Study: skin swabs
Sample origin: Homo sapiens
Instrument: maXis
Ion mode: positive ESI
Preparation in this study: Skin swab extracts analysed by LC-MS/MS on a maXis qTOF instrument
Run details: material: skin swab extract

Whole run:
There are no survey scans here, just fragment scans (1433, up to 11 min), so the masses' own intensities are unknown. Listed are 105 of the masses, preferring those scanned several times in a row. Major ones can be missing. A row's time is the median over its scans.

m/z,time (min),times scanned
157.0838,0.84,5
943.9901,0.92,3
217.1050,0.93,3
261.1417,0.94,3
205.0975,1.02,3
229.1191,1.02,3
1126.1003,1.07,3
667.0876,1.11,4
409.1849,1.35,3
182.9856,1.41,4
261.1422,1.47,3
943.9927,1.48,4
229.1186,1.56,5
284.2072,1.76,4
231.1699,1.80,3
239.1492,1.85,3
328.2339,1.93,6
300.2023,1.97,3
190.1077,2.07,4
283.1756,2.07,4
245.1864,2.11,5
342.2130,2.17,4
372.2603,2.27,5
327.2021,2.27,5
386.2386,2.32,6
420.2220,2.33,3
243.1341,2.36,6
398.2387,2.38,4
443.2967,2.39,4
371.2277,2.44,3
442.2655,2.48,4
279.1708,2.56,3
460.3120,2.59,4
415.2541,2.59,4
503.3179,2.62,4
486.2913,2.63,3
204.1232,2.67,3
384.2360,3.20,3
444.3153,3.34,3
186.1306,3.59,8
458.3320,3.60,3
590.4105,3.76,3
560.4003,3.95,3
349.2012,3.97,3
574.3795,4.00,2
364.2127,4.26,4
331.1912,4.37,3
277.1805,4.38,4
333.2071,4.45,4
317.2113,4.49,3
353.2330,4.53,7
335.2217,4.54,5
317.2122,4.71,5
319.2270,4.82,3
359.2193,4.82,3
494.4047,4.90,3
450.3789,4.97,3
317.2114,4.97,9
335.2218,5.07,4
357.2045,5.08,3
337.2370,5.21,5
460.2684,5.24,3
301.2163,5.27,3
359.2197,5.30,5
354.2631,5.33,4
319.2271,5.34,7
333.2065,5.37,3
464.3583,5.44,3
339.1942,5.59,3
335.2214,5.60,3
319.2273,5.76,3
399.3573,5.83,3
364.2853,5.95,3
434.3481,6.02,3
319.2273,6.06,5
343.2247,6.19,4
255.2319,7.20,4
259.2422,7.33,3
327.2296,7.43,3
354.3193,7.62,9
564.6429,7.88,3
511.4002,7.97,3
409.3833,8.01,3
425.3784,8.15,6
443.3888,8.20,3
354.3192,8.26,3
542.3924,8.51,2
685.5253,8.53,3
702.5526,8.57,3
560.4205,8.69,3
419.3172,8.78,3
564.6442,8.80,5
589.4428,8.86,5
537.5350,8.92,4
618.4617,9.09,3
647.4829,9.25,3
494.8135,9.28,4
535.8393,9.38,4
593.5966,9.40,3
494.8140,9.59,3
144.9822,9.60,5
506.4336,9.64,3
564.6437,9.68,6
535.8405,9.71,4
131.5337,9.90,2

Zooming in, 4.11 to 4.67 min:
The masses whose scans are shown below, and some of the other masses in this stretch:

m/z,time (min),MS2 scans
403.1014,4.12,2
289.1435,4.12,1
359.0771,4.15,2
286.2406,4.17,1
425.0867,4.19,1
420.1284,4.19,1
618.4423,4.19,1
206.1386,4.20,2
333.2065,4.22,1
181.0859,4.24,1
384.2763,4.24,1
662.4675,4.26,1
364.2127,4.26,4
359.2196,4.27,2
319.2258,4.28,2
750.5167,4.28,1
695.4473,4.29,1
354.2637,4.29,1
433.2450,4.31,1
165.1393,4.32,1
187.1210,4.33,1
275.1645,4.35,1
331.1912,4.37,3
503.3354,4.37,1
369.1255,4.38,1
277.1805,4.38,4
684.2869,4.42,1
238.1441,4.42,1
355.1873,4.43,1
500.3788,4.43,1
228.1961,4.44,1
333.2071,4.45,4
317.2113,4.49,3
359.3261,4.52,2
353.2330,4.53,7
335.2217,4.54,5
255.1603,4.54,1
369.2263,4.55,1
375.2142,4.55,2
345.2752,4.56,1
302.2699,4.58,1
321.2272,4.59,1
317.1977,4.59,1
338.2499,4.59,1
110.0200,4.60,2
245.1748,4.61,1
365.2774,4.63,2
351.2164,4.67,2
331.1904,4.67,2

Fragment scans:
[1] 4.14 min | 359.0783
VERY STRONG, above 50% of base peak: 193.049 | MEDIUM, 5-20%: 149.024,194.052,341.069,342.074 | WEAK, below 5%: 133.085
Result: Tentative composition C18H15O8+. This scan alone may not settle the call.
Fragment ions: 193.049 C10H9O4+ (C8H6O4 lost) | 149.024 C8H5O3+

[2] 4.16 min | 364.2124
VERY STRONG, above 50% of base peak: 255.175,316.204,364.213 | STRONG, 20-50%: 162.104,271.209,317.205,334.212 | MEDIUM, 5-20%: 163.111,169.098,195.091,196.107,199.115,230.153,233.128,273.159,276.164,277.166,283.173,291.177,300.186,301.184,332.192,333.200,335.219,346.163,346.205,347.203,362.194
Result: Tentative composition C20H30NO5+. This scan alone may not settle the call.

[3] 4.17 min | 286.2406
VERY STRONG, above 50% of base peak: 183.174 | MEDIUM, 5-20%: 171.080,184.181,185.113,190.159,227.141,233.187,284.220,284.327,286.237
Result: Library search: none. Formula candidates: C16H32NO3+ 0.17.

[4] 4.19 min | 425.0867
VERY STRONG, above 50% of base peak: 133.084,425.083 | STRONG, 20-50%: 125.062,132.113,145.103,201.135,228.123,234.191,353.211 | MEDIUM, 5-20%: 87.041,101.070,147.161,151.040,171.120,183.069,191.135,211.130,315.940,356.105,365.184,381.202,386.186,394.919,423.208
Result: Ion formula C20H18NaO9+; adduct and structure open. This ion alone may not settle the call. Some main peaks are unassigned, so the spectrum may be mixed.

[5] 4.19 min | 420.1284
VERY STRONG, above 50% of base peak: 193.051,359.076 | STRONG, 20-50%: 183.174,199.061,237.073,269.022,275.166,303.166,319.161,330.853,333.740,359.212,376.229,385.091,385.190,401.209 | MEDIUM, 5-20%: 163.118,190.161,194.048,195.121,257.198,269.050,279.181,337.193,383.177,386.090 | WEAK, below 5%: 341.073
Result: Ion formula C20H22NO9+; adduct and structure open. This scan alone may not settle the call. Some main peaks are unassigned, so the spectrum may be mixed.

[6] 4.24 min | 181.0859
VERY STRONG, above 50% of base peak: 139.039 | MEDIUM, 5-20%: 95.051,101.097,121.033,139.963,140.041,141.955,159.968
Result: Tentatively Propylparaben, CCCOC(=O)c1ccc(O)cc1 (C10H12O3, [M+H]+). Likely class: Benzene and substituted derivatives.
Fragment ions: 139.039 C7H7O3+ (C3H6 lost) | 95.051 C6H7O+ (C4H6O2 lost)
Candidates for C10H12O3 [M+H]+, with the chance of each: Propylparaben, CCCOC(=O)c1ccc(O)cc1, p=0.54 | Isopropylparaben, CC(C)OC(=O)c1ccc(O)cc1, p=0.23 | something else, p=0.23

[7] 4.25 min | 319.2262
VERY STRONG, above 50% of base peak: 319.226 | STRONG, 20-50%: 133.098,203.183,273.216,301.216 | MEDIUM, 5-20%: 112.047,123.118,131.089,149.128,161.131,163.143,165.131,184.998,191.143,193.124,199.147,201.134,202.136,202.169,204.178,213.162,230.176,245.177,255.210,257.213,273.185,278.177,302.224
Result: Ion formula C20H31O3+; adduct and structure open.

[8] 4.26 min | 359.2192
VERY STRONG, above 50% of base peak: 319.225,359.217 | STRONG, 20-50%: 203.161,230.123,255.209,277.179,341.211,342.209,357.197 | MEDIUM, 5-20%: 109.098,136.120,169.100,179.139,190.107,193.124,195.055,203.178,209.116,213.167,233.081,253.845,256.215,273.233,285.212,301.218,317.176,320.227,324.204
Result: Tentative composition C20H32NaO4+. This scan alone may not settle the call.
Fragment ions: 359.217 C20H32NaO4+ (precursor) | 341.211 C20H30NaO3+ (H2O lost) | 317.176 C17H26NaO4+ (C3H6 lost) | 301.218 C20H29O2+ | 193.124 C12H17O2+ (C8H15NaO2 lost) | 179.139 C10H20NaO+ (C10H12O3 lost)

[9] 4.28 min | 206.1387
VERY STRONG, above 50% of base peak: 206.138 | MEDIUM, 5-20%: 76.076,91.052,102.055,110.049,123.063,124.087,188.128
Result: Tentatively Dexpanthenol, CC(C)(CO)C(O)C(=O)NCCCO (C9H19NO4, [M+H]+).
Fragment ions: 206.138 C9H20NO4+ (precursor) | 188.128 C9H18NO3+ (H2O lost) | 102.055 C4H8NO2+ (C5H12O2 lost) | 76.076 C3H10NO+ (C6H10O3 lost)
Candidates for C9H19NO4 [M+H]+, with the chance of each: Dexpanthenol, CC(C)(CO)C(O)C(=O)NCCCO, p=0.61 | 2,3-dihydroxy-N-(3-hydroxypropyl)-3-methylpentanamide, CCC(C)(O)C(O)C(=O)NCCCO, p=0.04 | something else, p=0.35

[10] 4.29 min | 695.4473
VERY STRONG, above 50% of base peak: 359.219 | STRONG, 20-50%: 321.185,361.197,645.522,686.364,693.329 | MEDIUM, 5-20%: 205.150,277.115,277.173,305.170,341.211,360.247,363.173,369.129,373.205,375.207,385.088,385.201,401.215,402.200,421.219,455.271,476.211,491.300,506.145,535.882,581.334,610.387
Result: Tentative composition C40H64NaO8+. This ion alone may not settle the call.
Fragment ions: 455.271 C26H40NaO5+ | 385.088 C18H18NaO8+ | 305.170 C16H26NaO4+

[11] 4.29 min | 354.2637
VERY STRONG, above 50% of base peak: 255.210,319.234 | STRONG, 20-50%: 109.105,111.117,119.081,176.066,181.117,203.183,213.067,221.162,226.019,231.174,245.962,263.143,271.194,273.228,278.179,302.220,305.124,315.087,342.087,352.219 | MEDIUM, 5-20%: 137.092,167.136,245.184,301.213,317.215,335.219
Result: Tentative composition C20H36NO4+. Some main peaks are unassigned, so the spectrum may be mixed.

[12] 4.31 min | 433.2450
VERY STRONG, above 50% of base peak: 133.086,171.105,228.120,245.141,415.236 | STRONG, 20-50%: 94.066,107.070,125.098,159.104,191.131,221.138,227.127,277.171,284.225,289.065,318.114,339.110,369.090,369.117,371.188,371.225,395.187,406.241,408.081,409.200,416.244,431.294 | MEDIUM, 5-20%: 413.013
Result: Ion formula C21H37O9+; adduct and structure open. This scan alone may not settle the call. Some main peaks are unassigned, so the spectrum may be mixed.

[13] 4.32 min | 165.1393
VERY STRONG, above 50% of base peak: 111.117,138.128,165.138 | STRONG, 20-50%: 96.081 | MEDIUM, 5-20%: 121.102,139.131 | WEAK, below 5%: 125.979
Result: Likely formula C10H16N2 ([M+H]+, ion C10H17N2+).
Fragment ions: 165.138 C10H17N2+ (precursor) | 138.128 C9H16N+ (HCN lost) | 121.102 C9H13+ (CH4N2 lost) | 111.117 C8H15+ (C2H2N2 lost) | 96.081 C6H10N+ (C4H7N lost)

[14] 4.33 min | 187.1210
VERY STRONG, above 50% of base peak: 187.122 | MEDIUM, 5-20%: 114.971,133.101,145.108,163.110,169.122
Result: Elutes with scan 13, and the two masses fit one molecule, C10H16N2, as [M+H]+ there and [M+Na]+ here. The ion is then C10H16N2Na+.

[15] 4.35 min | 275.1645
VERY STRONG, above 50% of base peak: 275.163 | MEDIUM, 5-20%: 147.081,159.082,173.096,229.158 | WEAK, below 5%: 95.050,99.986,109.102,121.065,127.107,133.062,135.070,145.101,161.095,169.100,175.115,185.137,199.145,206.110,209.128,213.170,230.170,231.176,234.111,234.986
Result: Likely formula C17H22O3 ([M+H]+, ion C17H23O3+).
Fragment ions: 275.163 C17H23O3+ (precursor) | 231.176 C16H23O+ (CO2 lost) | 229.158 C16H21O+ (CH2O2 lost) | 173.096 C12H13O+ (C5H10O2 lost) | 169.100 C13H13+ (C4H10O3 lost) | 161.095 C11H13O+ (C6H10O2 lost) | 159.082 C11H11O+ (C6H12O2 lost) | 147.081 C10H11O+ (C7H12O2 lost) | 145.101 C11H13+ (C6H10O3 lost) | 121.065 C8H9O+ (C9H14O2 lost) | 109.102 C8H13+ (C9H10O3 lost) | 95.050 C6H7O+ (C11H16O2 lost)
Candidates for C17H22O3 [M+H]+, with the chance of each: CC1(C(=O)O)CCCC2(C)C3=CC(=O)CCC3=CCC12, p=0.35 | Podocarpic acid, CC1(C(=O)O)CCCC2(C)c3cc(O)ccc3CCC12, p=0.12 | COc1ccc2c(c1)C1(C)CCCC(C)(C(=O)O)C1C2, p=0.05 | CCC1(C)C(=O)OC2C3=C(C)C(=O)C=CC3(C)CCC21, p=0.03 | something else, p=0.45

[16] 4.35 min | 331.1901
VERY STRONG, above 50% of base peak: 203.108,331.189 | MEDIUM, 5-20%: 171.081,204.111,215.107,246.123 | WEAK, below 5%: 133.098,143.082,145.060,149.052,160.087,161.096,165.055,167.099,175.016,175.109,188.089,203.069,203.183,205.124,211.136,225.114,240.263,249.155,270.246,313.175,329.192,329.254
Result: Likely formula C20H26O4 ([M+H]+, ion C20H27O4+).
Fragment ions: 331.189 C20H27O4+ (precursor) | 225.114 C12H17O4+ (C8H10 lost) | 215.107 C14H15O2+ (C6H12O2 lost) | 205.124 C13H17O2+ (C7H10O2 lost) | 203.108 C13H15O2+ (C7H12O2 lost) | 203.069 C12H11O3+ (C8H16O lost) | 171.081 C12H11O+ (C8H16O3 lost) | 165.055 C9H9O3+ (C11H18O lost) | 161.096 C11H13O+ (C9H14O3 lost)

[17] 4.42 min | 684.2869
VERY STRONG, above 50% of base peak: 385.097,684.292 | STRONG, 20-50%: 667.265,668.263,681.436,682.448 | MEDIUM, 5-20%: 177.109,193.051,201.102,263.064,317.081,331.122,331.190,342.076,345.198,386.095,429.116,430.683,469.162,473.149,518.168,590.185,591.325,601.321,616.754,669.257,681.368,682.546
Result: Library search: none. No formula scored well. Precursor loses NH3 to 667.265.

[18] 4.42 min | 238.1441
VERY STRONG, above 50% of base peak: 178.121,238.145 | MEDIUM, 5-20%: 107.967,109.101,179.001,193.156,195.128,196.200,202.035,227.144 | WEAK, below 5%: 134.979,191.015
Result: Likely formula C13H19NO3 ([M+H]+, ion C13H20NO3+). This scan alone may not settle the call.
Fragment ions: 238.145 C13H20NO3+ (precursor) | 178.121 C11H16NO+ (C2H4O2 lost) | 109.101 C8H13+ (C5H7NO3 lost)

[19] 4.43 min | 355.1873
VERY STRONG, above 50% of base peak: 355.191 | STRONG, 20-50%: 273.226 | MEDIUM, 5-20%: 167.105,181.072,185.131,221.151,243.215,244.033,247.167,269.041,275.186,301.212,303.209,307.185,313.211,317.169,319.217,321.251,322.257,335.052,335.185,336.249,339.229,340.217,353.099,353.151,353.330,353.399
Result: Ion formula C20H28NaO4+; adduct and structure open. This ion alone may not settle the call.

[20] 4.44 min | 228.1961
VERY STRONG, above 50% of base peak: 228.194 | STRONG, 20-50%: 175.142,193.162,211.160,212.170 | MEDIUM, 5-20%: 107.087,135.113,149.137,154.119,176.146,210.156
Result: Tentative composition C13H26NO2+.

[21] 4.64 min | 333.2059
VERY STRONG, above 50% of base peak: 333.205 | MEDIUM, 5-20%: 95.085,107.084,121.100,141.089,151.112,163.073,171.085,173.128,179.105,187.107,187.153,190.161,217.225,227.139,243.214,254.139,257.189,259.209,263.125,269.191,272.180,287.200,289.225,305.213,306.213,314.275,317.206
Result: Ion formula C20H29O4+; adduct and structure open.

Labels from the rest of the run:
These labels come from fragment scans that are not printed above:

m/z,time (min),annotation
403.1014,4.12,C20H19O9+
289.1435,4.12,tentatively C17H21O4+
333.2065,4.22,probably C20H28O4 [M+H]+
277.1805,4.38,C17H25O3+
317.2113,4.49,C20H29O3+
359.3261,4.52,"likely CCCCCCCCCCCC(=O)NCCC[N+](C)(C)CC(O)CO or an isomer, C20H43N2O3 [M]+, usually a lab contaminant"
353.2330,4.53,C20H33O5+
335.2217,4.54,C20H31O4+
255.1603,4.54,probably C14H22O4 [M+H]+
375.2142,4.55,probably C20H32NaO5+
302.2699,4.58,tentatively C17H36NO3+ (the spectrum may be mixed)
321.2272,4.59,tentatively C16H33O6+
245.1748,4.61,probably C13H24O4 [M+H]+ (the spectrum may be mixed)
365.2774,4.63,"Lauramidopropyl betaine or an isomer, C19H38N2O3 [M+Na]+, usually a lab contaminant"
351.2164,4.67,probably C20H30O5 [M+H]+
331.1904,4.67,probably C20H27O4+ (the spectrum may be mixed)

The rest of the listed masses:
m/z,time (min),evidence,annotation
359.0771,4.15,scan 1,tentatively C18H15O8+
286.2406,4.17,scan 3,unknown
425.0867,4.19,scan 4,probably C20H18NaO9+ (the spectrum may be mixed)
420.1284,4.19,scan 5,probably C20H22NO9+ (the spectrum may be mixed)
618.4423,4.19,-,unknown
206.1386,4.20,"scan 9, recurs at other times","tentatively Dexpanthenol, C9H19NO4 [M+H]+ (perhaps background, or a peak's tail)"
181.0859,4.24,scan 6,"tentatively Propylparaben, C10H12O3 [M+H]+"
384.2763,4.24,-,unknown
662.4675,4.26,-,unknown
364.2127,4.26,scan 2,tentatively C20H30NO5+
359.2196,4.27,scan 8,tentatively C20H32NaO4+
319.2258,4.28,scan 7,probably C20H31O3+
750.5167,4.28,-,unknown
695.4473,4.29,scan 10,tentatively C40H64NaO8+
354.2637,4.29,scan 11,tentatively C20H36NO4+ (the spectrum may be mixed)
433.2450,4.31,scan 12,probably C21H37O9+ (the spectrum may be mixed)
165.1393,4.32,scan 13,probably C10H16N2 [M+H]+
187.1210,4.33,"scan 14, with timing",probably [M+Na]+ of the molecule that gives 165.1393 (C10H16N2)
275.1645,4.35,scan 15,probably C17H22O3 [M+H]+
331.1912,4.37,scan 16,probably C20H26O4 [M+H]+
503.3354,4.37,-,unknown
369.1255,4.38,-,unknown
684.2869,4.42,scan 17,unknown
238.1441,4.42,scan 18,probably C13H19NO3 [M+H]+
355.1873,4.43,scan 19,probably C20H28NaO4+
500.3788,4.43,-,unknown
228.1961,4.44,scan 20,tentatively C13H26NO2+
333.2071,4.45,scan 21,probably C20H29O4+
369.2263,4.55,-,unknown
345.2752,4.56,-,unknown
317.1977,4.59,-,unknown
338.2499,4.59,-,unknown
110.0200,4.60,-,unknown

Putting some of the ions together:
- At 4.32 min, 2 masses probably come from one molecule, C10H16N2: 165.1393 [M+H]+ and 187.1210 [M+Na]+.